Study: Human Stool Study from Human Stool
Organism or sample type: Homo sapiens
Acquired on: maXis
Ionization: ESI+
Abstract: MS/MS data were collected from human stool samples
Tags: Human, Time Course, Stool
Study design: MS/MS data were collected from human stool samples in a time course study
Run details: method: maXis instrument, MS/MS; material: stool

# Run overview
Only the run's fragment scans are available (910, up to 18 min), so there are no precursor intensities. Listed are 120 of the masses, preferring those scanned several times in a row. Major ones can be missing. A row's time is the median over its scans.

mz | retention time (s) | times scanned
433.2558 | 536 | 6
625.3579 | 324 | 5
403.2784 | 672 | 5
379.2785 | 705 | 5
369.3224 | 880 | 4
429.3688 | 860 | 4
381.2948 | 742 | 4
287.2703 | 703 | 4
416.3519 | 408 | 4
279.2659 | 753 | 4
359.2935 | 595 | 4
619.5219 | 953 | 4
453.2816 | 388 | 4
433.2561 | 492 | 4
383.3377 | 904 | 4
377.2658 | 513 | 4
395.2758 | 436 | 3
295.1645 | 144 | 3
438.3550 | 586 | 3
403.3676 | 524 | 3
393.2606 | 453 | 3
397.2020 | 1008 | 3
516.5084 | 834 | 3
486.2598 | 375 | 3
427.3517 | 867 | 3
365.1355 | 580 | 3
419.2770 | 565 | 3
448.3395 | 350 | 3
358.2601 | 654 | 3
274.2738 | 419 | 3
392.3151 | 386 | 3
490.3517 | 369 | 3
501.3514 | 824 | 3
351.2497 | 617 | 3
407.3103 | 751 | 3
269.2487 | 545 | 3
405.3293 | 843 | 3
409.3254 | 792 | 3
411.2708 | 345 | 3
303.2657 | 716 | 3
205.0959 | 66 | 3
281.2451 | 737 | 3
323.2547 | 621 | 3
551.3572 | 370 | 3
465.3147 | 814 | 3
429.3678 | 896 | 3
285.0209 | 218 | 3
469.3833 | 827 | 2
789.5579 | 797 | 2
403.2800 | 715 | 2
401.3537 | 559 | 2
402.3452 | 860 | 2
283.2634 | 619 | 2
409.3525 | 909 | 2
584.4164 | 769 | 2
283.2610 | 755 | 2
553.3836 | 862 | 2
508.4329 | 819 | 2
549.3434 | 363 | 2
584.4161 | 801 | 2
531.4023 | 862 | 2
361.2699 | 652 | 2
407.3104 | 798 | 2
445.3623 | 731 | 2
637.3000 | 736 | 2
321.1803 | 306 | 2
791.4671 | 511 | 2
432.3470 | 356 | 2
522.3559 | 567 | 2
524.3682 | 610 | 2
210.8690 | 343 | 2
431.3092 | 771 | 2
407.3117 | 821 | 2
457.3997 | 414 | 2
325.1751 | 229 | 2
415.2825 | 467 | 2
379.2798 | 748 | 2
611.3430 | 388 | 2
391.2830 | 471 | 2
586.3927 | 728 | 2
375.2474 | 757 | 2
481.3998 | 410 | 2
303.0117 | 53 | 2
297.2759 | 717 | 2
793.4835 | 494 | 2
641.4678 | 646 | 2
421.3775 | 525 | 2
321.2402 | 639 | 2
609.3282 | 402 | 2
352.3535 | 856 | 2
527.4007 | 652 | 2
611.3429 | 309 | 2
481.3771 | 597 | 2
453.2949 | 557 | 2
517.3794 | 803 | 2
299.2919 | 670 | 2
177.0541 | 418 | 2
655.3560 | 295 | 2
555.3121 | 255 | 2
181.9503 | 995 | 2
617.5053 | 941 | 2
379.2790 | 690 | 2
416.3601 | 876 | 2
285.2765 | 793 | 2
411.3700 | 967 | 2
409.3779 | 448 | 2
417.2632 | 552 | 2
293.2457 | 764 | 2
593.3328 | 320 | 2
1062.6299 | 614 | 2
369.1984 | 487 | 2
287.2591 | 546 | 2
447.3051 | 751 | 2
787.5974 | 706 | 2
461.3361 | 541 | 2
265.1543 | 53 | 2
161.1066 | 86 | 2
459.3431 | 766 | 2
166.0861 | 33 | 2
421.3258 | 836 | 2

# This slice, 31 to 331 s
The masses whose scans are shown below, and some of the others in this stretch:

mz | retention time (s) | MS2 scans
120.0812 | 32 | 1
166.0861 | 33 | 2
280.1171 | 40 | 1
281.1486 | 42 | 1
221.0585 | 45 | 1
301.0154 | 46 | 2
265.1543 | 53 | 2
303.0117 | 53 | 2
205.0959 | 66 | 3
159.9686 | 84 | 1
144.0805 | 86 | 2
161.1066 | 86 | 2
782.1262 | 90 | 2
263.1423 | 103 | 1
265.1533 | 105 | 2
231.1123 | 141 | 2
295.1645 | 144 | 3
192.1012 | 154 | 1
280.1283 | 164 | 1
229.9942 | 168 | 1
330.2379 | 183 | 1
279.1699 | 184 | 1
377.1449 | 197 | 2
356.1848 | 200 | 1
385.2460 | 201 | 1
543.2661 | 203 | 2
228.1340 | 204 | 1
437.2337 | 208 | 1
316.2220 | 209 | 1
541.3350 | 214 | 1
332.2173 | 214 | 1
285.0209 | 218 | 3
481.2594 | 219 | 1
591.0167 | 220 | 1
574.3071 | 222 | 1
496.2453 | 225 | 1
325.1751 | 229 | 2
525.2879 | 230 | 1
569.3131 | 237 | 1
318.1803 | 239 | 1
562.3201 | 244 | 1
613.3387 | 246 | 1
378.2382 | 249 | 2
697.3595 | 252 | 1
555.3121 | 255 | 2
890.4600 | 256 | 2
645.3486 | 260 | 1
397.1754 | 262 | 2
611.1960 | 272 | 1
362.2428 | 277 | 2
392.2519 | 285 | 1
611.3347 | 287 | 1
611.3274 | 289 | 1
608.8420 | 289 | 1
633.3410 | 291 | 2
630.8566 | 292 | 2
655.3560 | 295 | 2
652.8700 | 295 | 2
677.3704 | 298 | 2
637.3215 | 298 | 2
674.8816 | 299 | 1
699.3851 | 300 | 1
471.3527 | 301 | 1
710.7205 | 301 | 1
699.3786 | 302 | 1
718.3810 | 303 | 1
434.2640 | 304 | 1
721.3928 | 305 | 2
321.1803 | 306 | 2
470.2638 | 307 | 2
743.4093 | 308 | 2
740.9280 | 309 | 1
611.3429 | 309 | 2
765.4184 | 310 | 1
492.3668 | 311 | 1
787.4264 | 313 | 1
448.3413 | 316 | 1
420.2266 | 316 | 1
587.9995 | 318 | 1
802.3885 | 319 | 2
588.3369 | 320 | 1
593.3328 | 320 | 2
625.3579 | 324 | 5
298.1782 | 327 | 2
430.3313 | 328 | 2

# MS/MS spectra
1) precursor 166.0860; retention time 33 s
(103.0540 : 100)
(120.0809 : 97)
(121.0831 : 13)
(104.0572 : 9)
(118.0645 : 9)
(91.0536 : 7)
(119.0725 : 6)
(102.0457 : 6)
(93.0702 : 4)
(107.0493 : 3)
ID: [M+H]+ of C9H11NO2; best candidate, uncertain: Phenylalanine, NC(Cc1ccccc1)C(=O)O. Estimated probability 0.67.
Peaks: m/z 91.0536 C7H7+ loss of C2H5NO2; m/z 93.0702 C7H9+ loss of C2H3NO2; m/z 103.0540 C8H7+ loss of CH5NO2; m/z 118.0645 C8H8N+ loss of CH4O2; m/z 120.0809 C8H10N+ loss of CH2O2
Candidates for C9H11NO2 [M+H]+, with the chance of each: Phenylalanine, NC(Cc1ccccc1)C(=O)O 0.67; not listed 0.33

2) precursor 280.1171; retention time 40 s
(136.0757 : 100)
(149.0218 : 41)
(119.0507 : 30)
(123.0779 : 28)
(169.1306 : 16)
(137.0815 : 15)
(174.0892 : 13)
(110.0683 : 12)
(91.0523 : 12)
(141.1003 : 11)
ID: Tentative composition C14H18NO5+. Estimated probability 0.54.
Peaks: m/z 91.0523 C7H7+; m/z 123.0779 C8H11O+; m/z 136.0757 C8H10NO+; m/z 149.0218 C8H5O3+; m/z 174.0892 C11H12NO+
Candidates for C14H17NO5 [M+H]+, with the chance of each: CC(=O)NCCc1ccc(OC(C)=O)c(OC(C)=O)c1 0.15; not listed 0.85

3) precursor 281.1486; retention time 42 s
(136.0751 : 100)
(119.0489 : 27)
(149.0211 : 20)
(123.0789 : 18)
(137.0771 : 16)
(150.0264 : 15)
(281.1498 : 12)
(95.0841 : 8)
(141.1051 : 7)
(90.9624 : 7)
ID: Ion C14H21N2O4+, likely [M+H]+ of C14H20N2O4; structure open. Estimated probability 0.80.
Peaks: m/z 95.0841 C7H11+; m/z 119.0489 C8H7O+; m/z 123.0789 C8H11O+; m/z 136.0751 C8H10NO+; m/z 149.0211 C8H5O3+
Candidates for C14H20N2O4 [M+H]+, with the chance of each: Tyrosyl-Valine, CC(C)C(NC(=O)C(N)Cc1ccc(O)cc1)C(=O)O 0.09; CCCC(NC(=O)C(N)Cc1ccc(O)cc1)C(=O)O (in silico) 0.03; not listed 0.88

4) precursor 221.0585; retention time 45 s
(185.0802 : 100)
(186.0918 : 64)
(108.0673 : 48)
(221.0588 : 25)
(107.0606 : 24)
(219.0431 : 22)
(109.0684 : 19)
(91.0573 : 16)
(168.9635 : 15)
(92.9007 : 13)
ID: Composition C10H10ClN4+; not identified further. This scan alone may not settle the call.

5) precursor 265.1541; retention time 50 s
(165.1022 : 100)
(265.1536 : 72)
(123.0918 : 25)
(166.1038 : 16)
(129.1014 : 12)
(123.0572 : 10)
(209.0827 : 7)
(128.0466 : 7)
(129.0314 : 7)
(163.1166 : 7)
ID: Ion C14H21N2O3+, likely [M+H]+ of C14H20N2O3; structure open. This scan alone may not settle the call. Estimated probability 0.71.
Peaks: m/z 123.0918 C7H11N2+; m/z 129.0314 C9H5O+; m/z 129.1014 C6H13N2O+; m/z 165.1022 C9H13N2O+; m/z 265.1536 C14H21N2O3+ precursor

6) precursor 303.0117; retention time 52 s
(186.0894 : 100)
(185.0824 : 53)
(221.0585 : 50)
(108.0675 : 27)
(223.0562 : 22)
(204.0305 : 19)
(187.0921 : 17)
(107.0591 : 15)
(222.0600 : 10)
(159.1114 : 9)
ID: Candidate ion formulas, none certain: C12H13Cl2N2OS+, score 0.20. Neutral losses: SO3 to 223.0562.

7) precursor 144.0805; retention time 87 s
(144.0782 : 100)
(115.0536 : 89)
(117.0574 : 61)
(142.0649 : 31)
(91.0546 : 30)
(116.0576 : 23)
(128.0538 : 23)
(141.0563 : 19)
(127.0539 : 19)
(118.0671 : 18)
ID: Composition C10H10N+; not identified further. Estimated probability 0.92.
Peaks: m/z 91.0546 C7H7+ loss of C3H3N; m/z 115.0536 C9H7+ loss of CH3N; m/z 127.0539 C10H7+ loss of NH3; m/z 144.0782 C10H10N+ precursor

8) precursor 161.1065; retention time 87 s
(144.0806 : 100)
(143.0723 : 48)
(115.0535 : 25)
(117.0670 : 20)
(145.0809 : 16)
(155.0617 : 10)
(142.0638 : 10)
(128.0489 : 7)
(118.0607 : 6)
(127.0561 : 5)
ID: Likely Tryptamine, NCCc1c[nH]c2ccccc12 (C10H12N2, [M+H]+). Estimated probability 0.81. Class: Indoles and derivatives.
Peaks: m/z 115.0535 C9H7+ loss of CH6N2; m/z 144.0806 C10H10N+ loss of NH3
Candidates for C10H12N2 [M+H]+, with the chance of each: Tryptamine, NCCc1c[nH]c2ccccc12 0.81; not listed 0.19

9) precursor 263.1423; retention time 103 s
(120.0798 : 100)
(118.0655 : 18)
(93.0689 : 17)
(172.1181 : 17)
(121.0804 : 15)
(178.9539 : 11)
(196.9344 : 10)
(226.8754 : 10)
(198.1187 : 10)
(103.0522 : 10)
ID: Candidate ion formulas, none certain: C11H23N2O3S+, score 0.65. If right, neutral C11H22N2O3S, [M+H]+. Assuming C11H23N2O3S+: peaks explained: 120.0798 C8H10N+, 118.0655 C8H8N+, 103.0522 C8H7+, 93.0689 C7H9+.

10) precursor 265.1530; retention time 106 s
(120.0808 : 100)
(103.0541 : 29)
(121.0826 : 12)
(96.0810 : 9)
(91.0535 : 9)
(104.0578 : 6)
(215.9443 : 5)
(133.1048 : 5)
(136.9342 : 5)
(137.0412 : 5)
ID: Ion C14H21N2O3+, likely [M+H]+ of C14H20N2O3; structure open. Estimated probability 0.85.
Peaks: m/z 91.0535 C7H7+; m/z 96.0810 C6H10N+; m/z 103.0541 C8H7+; m/z 120.0808 C8H10N+

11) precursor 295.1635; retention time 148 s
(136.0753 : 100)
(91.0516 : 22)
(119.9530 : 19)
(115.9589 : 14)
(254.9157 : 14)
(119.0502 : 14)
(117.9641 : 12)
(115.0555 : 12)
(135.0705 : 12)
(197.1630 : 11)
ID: Ion C15H23N2O4+, likely [M+H]+ of C15H22N2O4; structure open. This scan alone may not settle the call. Estimated probability 0.89.
Peaks: m/z 91.0516 C2H7N2O2+; m/z 115.0555 C9H7+; m/z 119.0502 C8H7O+; m/z 136.0753 C8H10NO+; m/z 197.1630 C11H21N2O+ loss of C4H2O3

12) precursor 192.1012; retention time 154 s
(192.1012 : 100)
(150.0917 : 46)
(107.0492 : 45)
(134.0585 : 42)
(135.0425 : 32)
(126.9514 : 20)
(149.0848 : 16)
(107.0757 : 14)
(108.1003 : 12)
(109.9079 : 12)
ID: Composition C11H14NO2+; not identified further.

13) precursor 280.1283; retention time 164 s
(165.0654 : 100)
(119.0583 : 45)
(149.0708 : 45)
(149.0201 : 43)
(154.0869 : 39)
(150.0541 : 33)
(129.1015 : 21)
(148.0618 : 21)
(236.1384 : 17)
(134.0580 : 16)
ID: Tentative composition C13H18N3O4+. This scan alone may not settle the call. Estimated probability 0.90.
Peaks: m/z 119.0583 C7H7N2+; m/z 129.1015 C6H13N2O+; m/z 134.0580 C8H8NO+; m/z 149.0708 C8H9N2O+; m/z 150.0541 C8H8NO2+; m/z 154.0869 C8H12NO2+; m/z 165.0654 C8H9N2O2+; m/z 236.1384 C12H18N3O2+ loss of CO2
Candidates for C13H17N3O4 [M+H]+, with the chance of each: Cc1ncc(CO)c(C=NN2CCCC2C(=O)O)c1O (in silico) 0.10; not listed 0.90

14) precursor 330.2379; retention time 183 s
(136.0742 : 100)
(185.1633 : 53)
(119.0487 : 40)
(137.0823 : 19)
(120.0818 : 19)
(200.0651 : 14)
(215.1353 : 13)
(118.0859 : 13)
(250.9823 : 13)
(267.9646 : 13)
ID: Tentative composition C16H32N3O4+. This scan alone may not settle the call. Estimated probability 0.69.
Peaks: m/z 118.0859 C5H12NO2+; m/z 119.0487 C8H7O+; m/z 120.0818 C8H10N+; m/z 136.0742 C8H10NO+; m/z 185.1633 C10H21N2O+
Candidates for C16H31N3O4 [M+H]+, with the chance of each: Val-Val-Ile, CCC(C)C(NC(=O)C(NC(=O)C(N)C(C)C)C(C)C)C(=O)O 0.14; not listed 0.86

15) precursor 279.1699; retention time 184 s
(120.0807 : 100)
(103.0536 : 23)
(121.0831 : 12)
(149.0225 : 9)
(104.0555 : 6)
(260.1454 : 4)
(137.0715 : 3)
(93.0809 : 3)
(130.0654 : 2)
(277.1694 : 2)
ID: [M+H]+ of C15H22N2O3; a weak lead is 2-[[(2S)-2-amino-3-phenylpropanoyl]amino]hexanoic acid, CCCCC(NC(=O)C(N)Cc1ccccc1)C(=O)O or something close to it. Estimated probability 0.52.
Peaks: m/z 103.0536 C8H7+; m/z 120.0807 C8H10N+; m/z 149.0225 C8H5O3+

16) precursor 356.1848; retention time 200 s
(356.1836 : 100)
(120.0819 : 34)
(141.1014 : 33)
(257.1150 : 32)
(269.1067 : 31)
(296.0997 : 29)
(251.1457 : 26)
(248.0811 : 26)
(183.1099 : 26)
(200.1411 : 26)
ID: Tentative composition C21H26NO4+.

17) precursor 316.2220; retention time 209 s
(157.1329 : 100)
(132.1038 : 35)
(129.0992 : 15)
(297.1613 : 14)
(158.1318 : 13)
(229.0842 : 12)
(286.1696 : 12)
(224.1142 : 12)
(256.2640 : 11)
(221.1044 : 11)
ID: Tentative composition C15H30N3O4+. This scan alone may not settle the call. Some main peaks are unassigned, so the spectrum may be mixed.

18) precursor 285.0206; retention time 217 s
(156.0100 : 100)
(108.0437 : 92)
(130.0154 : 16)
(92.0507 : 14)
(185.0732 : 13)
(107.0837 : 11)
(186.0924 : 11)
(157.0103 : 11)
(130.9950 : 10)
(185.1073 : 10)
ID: [M+H]+ of C10H9ClN4O2S; best candidate, uncertain: Sulfachloropyridazine, Nc1ccc(S(=O)(=O)Nc2ccc(Cl)nn2)cc1. Estimated probability 0.58.
Peaks: m/z 108.0437 C6H6NO+; m/z 130.0154 C4H5ClN3+; m/z 156.0100 C6H6NO2S+
Candidates for C10H9ClN4O2S [M+H]+, with the chance of each: Sulfachloropyridazine, Nc1ccc(S(=O)(=O)Nc2ccc(Cl)nn2)cc1 0.58; Sulfaclozine, Nc1ccc(S(=O)(=O)Nc2cncc(Cl)n2)cc1 0.32; sulfachlorpyrazine, Nc1ccc(S(=O)(=O)Nc2cnc(Cl)cn2)cc1 0.03; not listed 0.07

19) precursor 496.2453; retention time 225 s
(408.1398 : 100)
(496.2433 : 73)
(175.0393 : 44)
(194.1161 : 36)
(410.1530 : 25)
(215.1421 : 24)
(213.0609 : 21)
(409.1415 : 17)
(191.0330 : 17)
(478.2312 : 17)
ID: Ion C27H34N3O6+, likely [M+H]+ of C27H33N3O6; structure open. This scan alone may not settle the call. Estimated probability 0.89.
Peaks: m/z 175.0393 C10H7O3+; m/z 191.0330 C10H7O4+; m/z 194.1161 C11H16NO2+; m/z 215.1421 C15H19O+; m/z 408.1398 C23H22NO6+ loss of C4H12N2; m/z 410.1530 C23H24NO6+ loss of C4H10N2; m/z 478.2312 C27H32N3O5+ loss of H2O; m/z 496.2433 C27H34N3O6+ precursor
Candidates for C27H33N3O6 [M+H]+, with the chance of each: COc1ccc2cc1Oc1cc(cc(OC)c1O)C=CC(=O)NCCCCNCCCNC(=O)C=C2 0.06; COc1cc2ccc1Oc1cc(cc(OC)c1O)C=CC(=O)NCCCCNCCCNC(=O)C=C2 (in silico) 0.04; COc1c2ccc(c1OC)Oc1cc(ccc1O)C=CC(=O)NCCCNCCCCNC(=O)C=C2 0.03; not listed 0.87

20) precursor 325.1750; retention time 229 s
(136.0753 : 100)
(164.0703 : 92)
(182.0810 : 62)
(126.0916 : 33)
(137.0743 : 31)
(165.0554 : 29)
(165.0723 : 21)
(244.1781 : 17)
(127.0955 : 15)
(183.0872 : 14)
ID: Tentative composition C16H25N2O5+. The call may need more than this one scan. Estimated probability 0.63.
Peaks: m/z 126.0916 C7H12NO+; m/z 136.0753 C8H10NO+; m/z 164.0703 C9H10NO2+; m/z 165.0554 C9H9O3+; m/z 182.0810 C9H12NO3+

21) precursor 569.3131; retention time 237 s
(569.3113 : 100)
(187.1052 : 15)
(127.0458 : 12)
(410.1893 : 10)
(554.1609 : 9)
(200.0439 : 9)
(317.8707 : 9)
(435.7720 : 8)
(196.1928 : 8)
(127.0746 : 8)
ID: Composition C24H50NaO13+; not identified further. This ion alone may not settle the call.

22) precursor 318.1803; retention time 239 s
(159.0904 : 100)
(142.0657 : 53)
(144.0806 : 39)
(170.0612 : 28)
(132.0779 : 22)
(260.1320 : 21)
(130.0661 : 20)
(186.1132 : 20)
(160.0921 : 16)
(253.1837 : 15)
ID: Tentative composition C17H24N3O3+. Estimated probability 0.56.
Peaks: m/z 130.0661 C9H8N+; m/z 142.0657 C10H8N+; m/z 144.0806 C10H10N+; m/z 159.0904 C10H11N2+; m/z 170.0612 C11H8NO+; m/z 186.1132 C9H16NO3+
Candidates for C17H23N3O3 [M+H]+, with the chance of each: tryptophylisoleucine, CCC(C)C(NC(=O)C(N)Cc1c[nH]c2ccccc12)C(=O)O 0.23; CC(C)CC(NC(=O)C(N)Cc1c[nH]c2ccccc12)C(=O)O 0.07; not listed 0.70

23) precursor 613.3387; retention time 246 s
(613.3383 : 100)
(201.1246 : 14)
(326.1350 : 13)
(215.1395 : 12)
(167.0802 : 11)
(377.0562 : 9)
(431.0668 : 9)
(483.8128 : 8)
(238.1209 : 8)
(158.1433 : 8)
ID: Tentative composition C26H54NaO14+. This ion alone may not settle the call.

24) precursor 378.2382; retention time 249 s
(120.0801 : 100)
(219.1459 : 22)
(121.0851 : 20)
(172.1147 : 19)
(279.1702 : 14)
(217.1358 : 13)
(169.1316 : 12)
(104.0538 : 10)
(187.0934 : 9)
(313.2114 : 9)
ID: Ion C20H32N3O4+, likely [M+H]+ of C20H31N3O4; structure open. Estimated probability 0.76.
Peaks: m/z 120.0801 C8H10N+; m/z 169.1316 C9H17N2O+; m/z 279.1702 C15H23N2O3+ loss of C5H9NO; m/z 313.2114 C16H29N2O4+ loss of C4H3N
Candidates for C20H31N3O4 [M+H]+, with the chance of each: Phe-Val-Ile, CCC(C)C(NC(=O)C(NC(=O)C(N)Cc1ccccc1)C(C)C)C(=O)O 0.21; Phe-Ile-Val, CCC(C)C(NC(=O)C(N)Cc1ccccc1)C(=O)NC(C(=O)O)C(C)C 0.08; Phe-Val-Leu, CC(C)CC(NC(=O)C(NC(=O)C(N)Cc1ccccc1)C(C)C)C(=O)O 0.06; Val-Phe-Ile, CCC(C)C(NC(=O)C(Cc1ccccc1)NC(=O)C(N)C(C)C)C(=O)O 0.06; not listed 0.59

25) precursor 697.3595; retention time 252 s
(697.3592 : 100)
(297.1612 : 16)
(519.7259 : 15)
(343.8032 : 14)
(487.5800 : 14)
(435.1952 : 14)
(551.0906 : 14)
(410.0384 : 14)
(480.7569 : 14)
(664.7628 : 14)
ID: Tentative composition C30H58NaO16+. This ion alone may not settle the call.

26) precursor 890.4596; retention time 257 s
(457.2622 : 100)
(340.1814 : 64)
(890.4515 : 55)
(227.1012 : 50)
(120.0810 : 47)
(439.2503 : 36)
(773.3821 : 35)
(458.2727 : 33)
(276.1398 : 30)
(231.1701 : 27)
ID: Ion C41H64N9O13+, likely [M+H]+ of C41H63N9O13; structure open. This scan alone may not settle the call. Estimated probability 0.77.
Peaks: m/z 120.0810 C8H10N+; m/z 231.1701 C11H23N2O3+; m/z 890.4515 C41H64N9O13+ precursor

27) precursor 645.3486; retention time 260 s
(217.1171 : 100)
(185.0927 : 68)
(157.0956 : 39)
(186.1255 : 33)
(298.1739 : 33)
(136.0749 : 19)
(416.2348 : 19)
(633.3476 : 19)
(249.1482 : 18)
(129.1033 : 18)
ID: Tentative composition C30H50N6NaO8+. This ion alone may not settle the call. Estimated probability 0.59.
Peaks: m/z 129.1033 C6H13N2O+; m/z 136.0749 C8H10NO+; m/z 249.1482 C15H21O3+

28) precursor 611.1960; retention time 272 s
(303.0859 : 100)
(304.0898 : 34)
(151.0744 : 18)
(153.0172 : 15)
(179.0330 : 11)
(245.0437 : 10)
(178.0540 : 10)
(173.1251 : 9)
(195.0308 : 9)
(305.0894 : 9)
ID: [M+H]+ of C28H34O15; a weak lead is Hesperidin, COc1ccc(C2CC(=O)c3c(O)cc(OC4OC(COC5OC(C)C(O)C(O)C5O)C(O)C(O)C4O)cc3O2)cc1O or something close to it. Estimated probability 0.59.
Peaks: m/z 151.0744 C9H11O2+; m/z 153.0172 C7H5O4+; m/z 179.0330 C9H7O4+; m/z 245.0437 C13H9O5+; m/z 303.0859 C16H15O6+

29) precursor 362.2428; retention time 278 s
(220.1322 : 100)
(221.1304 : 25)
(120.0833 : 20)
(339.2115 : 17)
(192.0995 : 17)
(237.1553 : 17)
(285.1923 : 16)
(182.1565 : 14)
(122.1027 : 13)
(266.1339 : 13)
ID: Tentative composition C20H32N3O3+. This scan alone may not settle the call.

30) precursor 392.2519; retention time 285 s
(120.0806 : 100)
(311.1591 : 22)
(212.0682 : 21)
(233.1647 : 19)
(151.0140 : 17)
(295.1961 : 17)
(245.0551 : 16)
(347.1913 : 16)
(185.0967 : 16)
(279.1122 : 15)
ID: Composition C21H34N3O4+; not identified further. This scan alone may not settle the call. Estimated probability 0.93.
Peaks: m/z 120.0806 C8H10N+; m/z 185.0967 C13H13O+; m/z 212.0682 C13H10NO2+; m/z 233.1647 C14H21N2O+; m/z 347.1913 C19H27N2O4+ loss of C2H7N
Candidates for C21H33N3O4 [M+H]+, with the chance of each: Ile-Phe-Leu, CCC(C)C(N)C(=O)NC(Cc1ccccc1)C(=O)NC(CC(C)C)C(=O)O 0.12; Leu-Phe-Leu, CC(C)CC(N)C(=O)NC(Cc1ccccc1)C(=O)NC(CC(C)C)C(=O)O 0.06; Phe-Leu-Ile, CCC(C)C(NC(=O)C(CC(C)C)NC(=O)C(N)Cc1ccccc1)C(=O)O 0.06; Phe-Leu-Leu, CC(C)CC(NC(=O)C(CC(C)C)NC(=O)C(N)Cc1ccccc1)C(=O)O 0.05; Ile-Phe-Ile, CCC(C)C(N)C(=O)NC(Cc1ccccc1)C(=O)NC(C(=O)O)C(C)CC 0.05; not listed 0.66

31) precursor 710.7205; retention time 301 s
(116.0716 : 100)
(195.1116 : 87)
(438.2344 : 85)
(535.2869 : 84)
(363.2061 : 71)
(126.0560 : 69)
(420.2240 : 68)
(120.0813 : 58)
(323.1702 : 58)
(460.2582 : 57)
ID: Low-mass fragments fit 126.0560 C6H8NO2+, 116.0716 C5H10NO2+.

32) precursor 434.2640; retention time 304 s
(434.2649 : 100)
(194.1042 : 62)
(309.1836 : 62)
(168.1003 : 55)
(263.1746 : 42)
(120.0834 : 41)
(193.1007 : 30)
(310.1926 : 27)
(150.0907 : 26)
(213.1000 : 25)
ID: Composition C23H36N3O5+; not identified further. This scan alone may not settle the call. Estimated probability 0.92.
Peaks: m/z 150.0907 C9H12NO+; m/z 168.1003 C9H14NO2+; m/z 193.1007 C15H13+; m/z 213.1000 C13H13N2O+; m/z 263.1746 C15H23N2O2+; m/z 309.1836 C21H25O2+; m/z 434.2649 C23H36N3O5+ precursor

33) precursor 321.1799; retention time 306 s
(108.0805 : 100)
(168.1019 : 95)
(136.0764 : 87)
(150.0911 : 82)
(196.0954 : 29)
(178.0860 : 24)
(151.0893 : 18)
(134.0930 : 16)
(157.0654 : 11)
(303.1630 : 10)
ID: Ion C17H25N2O4+, likely [M+H]+ of C17H24N2O4; structure open. Estimated probability 0.85.
Peaks: m/z 108.0805 C7H10N+; m/z 136.0764 C8H10NO+; m/z 150.0911 C9H12NO+; m/z 157.0654 C11H9O+; m/z 168.1019 C9H14NO2+; m/z 178.0860 C10H12NO2+; m/z 196.0954 C10H14NO3+

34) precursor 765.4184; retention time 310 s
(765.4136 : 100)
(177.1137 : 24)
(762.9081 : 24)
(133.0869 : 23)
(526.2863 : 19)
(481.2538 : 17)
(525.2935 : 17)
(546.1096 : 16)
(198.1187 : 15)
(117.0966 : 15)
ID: Tentative composition C37H65O16+. This scan alone may not settle the call.

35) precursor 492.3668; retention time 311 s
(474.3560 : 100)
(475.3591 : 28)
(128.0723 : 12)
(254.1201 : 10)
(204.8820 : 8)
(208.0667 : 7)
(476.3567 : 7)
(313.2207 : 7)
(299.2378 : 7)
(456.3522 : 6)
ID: Tentative composition C29H50NO5+. Estimated probability 0.56.
Peaks: m/z 299.2378 C21H31O+; m/z 474.3560 C29H48NO4+ loss of H2O

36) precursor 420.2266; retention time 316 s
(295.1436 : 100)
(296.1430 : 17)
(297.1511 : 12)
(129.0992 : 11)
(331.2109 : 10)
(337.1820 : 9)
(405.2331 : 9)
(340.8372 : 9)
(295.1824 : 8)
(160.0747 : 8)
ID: Ion C25H30N3O3+, likely [M+H]+ of C25H29N3O3; structure open. This scan alone may not settle the call. Estimated probability 0.73.
Peaks: m/z 160.0747 C10H10NO+; m/z 295.1824 C19H23N2O+; m/z 296.1430 C22H18N+

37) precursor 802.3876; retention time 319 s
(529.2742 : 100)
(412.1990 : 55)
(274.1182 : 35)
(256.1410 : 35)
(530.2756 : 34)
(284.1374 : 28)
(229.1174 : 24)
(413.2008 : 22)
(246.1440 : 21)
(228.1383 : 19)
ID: Ion C40H52N9O9+, likely [M+H]+ of C40H51N9O9; structure open. This scan alone may not settle the call. Estimated probability 0.86.
Candidates for C40H51N9O9 [M+H]+, with the chance of each: CC(C)C(NC(=O)C(CCC(N)=O)NC(=O)C(Cc1c[nH]c2ccccc12)NC(=O)C1CCCN1C(=O)C(Cc1c[nH]c2ccccc12)NC(=O)C(N)CO)C(=O)O (in silico) 0.14; not listed 0.86

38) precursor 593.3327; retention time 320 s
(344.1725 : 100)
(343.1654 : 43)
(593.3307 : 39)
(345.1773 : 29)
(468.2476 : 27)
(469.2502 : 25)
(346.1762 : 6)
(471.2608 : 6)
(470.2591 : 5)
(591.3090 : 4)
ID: Ion C33H45N4O6+, likely [M+H]+ of C33H44N4O6; structure open. Estimated probability 0.85. Class: Tetrapyrroles and derivatives.
Peaks: m/z 344.1725 C22H22N3O+; m/z 469.2502 C30H33N2O3+; m/z 470.2591 C26H36N3O5+; m/z 593.3307 C33H45N4O6+ precursor
Candidates for C33H44N4O6 [M+H]+, with the chance of each: CCC1=C(C)C(=O)NC1CC1=NC(=Cc2[nH]c(CC3NC(=O)C(CC)C3C)c(C)c2CCC(=O)O)C(CCC(=O)O)=C1C (in silico) 0.12; CCC=C(C)C(Cc1[nH]c(C=C2N=C(CC3NC(=O)C(C)=C3CC)C(C)=C2CCC(=O)O)c(CCC(=O)O)c1C)NC=O 0.04; not listed 0.84

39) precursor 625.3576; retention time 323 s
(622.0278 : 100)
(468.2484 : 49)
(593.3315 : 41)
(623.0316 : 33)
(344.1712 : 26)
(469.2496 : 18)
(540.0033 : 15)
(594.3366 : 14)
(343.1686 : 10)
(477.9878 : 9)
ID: Ion C34H49N4O7+, likely [M+H]+ of C34H48N4O7; structure open. Estimated probability 0.91.
Peaks: m/z 343.1686 C24H23O2+; m/z 593.3315 C33H45N4O6+ loss of CH4O

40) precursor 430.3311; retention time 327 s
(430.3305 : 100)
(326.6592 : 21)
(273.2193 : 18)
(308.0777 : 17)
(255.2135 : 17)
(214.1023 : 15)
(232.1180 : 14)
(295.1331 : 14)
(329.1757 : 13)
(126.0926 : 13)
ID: Tentative composition C27H44NO3+. This scan alone may not settle the call. Some main peaks are unassigned, so the spectrum may be mixed.

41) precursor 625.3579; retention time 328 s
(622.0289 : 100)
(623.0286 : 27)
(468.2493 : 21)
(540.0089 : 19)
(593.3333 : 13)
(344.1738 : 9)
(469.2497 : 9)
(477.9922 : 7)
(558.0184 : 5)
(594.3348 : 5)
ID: Composition C34H49N4O7+; not identified further. This scan alone may not settle the call. Some main peaks are unassigned, so the spectrum may be mixed.

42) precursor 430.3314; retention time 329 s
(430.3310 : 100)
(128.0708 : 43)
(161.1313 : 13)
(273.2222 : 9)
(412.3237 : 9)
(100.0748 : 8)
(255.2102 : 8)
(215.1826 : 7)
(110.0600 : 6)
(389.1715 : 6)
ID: Tentative composition C27H44NO3+. Estimated probability 0.79.
Peaks: m/z 100.0748 C5H10NO+; m/z 110.0600 C6H8NO+; m/z 128.0708 C6H10NO2+; m/z 161.1313 C12H17+; m/z 255.2102 C19H27+; m/z 273.2222 C19H29O+; m/z 412.3237 C27H42NO2+ loss of H2O; m/z 430.3310 C27H44NO3+ precursor

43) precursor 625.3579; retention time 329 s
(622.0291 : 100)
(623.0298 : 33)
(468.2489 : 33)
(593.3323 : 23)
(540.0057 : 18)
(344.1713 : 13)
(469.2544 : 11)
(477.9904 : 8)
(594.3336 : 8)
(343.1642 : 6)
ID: Composition C34H49N4O7+; not identified further. This scan alone may not settle the call. Some main peaks are unassigned, so the spectrum may be mixed.

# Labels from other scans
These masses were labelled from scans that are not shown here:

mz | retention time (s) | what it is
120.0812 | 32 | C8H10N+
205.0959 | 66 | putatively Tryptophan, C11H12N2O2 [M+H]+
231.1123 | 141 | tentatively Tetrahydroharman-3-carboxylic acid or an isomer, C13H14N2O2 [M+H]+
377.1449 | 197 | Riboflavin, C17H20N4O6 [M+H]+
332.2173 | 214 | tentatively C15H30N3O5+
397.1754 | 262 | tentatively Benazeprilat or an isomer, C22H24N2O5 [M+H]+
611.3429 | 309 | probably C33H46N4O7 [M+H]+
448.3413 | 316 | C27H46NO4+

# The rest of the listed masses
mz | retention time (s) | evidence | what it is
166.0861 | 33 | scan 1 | tentatively Phenylalanine, C9H11NO2 [M+H]+
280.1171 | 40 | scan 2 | tentatively C14H18NO5+
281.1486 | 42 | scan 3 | probably C14H20N2O4 [M+H]+
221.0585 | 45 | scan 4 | probably C10H10ClN4+
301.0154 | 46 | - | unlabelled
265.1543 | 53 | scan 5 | probably C14H20N2O3 [M+H]+
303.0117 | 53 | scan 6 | unlabelled
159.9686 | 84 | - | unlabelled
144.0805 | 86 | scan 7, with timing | probably [M+H-NH3]+ of the molecule that gives 161.1066 (likely Tryptamine)
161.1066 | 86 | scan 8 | likely Tryptamine, C10H12N2 [M+H]+
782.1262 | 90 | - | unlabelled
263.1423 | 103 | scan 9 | unlabelled
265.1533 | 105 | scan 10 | probably C14H20N2O3 [M+H]+
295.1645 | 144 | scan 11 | probably C15H22N2O4 [M+H]+
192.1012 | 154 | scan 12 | probably C11H14NO2+
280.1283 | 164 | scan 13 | tentatively C13H18N3O4+
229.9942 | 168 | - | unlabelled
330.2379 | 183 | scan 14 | tentatively C16H32N3O4+
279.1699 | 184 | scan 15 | tentatively 2-[[(2S)-2-amino-3-phenylpropanoyl]amino]hexanoic acid or an isomer, C15H22N2O3 [M+H]+
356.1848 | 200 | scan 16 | tentatively C21H26NO4+
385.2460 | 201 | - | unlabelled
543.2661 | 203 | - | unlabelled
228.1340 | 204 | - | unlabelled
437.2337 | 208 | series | probably a PEG-type polymer or detergent, in a series with steps of C2H4O
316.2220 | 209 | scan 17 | tentatively C15H30N3O4+ (the spectrum may be mixed)
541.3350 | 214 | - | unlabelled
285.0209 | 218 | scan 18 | tentatively Sulfachloropyridazine, C10H9ClN4O2S [M+H]+, often an added standard
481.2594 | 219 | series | probably a PEG-type polymer or detergent, in a series with steps of C2H4O
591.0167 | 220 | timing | probably [2M+Na]+ of the molecule that gives 285.0209 (tentatively Sulfachloropyridazine), often an added standard
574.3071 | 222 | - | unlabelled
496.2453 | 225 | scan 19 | probably C27H33N3O6 [M+H]+
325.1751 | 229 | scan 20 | tentatively C16H25N2O5+
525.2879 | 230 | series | probably a PEG-type polymer or detergent, in a series with steps of C2H4O
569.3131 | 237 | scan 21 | probably C24H50NaO13+, in a PEG-type series, so probably a contaminant
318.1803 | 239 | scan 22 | tentatively C17H24N3O3+
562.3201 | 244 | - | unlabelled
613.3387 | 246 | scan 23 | tentatively C26H54NaO14+, in a PEG-type series, so probably a contaminant
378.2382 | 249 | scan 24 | probably C20H31N3O4 [M+H]+
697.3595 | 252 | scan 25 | tentatively C30H58NaO16+
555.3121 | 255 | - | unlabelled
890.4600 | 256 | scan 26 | probably C41H63N9O13 [M+H]+
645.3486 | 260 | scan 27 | tentatively C30H50N6NaO8+
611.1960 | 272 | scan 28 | tentatively Hesperidin or an isomer, C28H34O15 [M+H]+
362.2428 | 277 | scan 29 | tentatively C20H32N3O3+
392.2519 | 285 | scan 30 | probably C21H34N3O4+
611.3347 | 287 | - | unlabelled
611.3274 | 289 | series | probably a PEG-type polymer or detergent, in a series with steps of C2H4O
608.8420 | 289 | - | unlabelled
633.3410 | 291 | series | probably a PEG-type polymer or detergent, in a series with steps of C2H4O
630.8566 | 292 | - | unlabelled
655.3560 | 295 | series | probably a PEG-type polymer or detergent, in a series with steps of C2H4O
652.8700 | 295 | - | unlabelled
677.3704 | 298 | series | probably a PEG-type polymer or detergent, in a series with steps of C2H4O
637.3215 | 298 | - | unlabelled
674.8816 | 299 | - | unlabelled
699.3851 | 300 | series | probably a PEG-type polymer or detergent, in a series with steps of C2H4O
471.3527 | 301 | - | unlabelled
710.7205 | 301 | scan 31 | unlabelled
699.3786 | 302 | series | probably a PEG-type polymer or detergent, in a series with steps of C2H4O
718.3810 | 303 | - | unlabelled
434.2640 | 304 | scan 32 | probably C23H36N3O5+
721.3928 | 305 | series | probably a PEG-type polymer or detergent, in a series with steps of C2H4O
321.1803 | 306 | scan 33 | probably C17H24N2O4 [M+H]+
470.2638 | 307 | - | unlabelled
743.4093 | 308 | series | probably a PEG-type polymer or detergent, in a series with steps of C2H4O
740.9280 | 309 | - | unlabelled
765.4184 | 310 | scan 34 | tentatively C37H65O16+, in a PEG-type series, so probably a contaminant
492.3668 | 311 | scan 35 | tentatively C29H50NO5+
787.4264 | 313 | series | probably a PEG-type polymer or detergent, in a series with steps of C2H4O
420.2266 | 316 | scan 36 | probably C25H29N3O3 [M+H]+
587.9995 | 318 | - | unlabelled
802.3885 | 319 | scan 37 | probably C40H51N9O9 [M+H]+
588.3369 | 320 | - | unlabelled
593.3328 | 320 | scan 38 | probably C33H44N4O6 [M+H]+
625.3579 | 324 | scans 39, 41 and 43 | probably C34H48N4O7 [M+H]+
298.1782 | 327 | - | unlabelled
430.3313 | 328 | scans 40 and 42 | tentatively C27H44NO3+ (the spectrum may be mixed)

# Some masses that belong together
- At 86 s, 2 masses probably come from one molecule, likely Tryptamine (C10H12N2): 161.1066 [M+H]+ and 144.0805 [M+H-NH3]+.
- At 218 s, 2 masses probably come from one molecule, tentatively Sulfachloropyridazine (C10H9ClN4O2S), often an added standard: 285.0209 [M+H]+ and 591.0167 [2M+Na]+.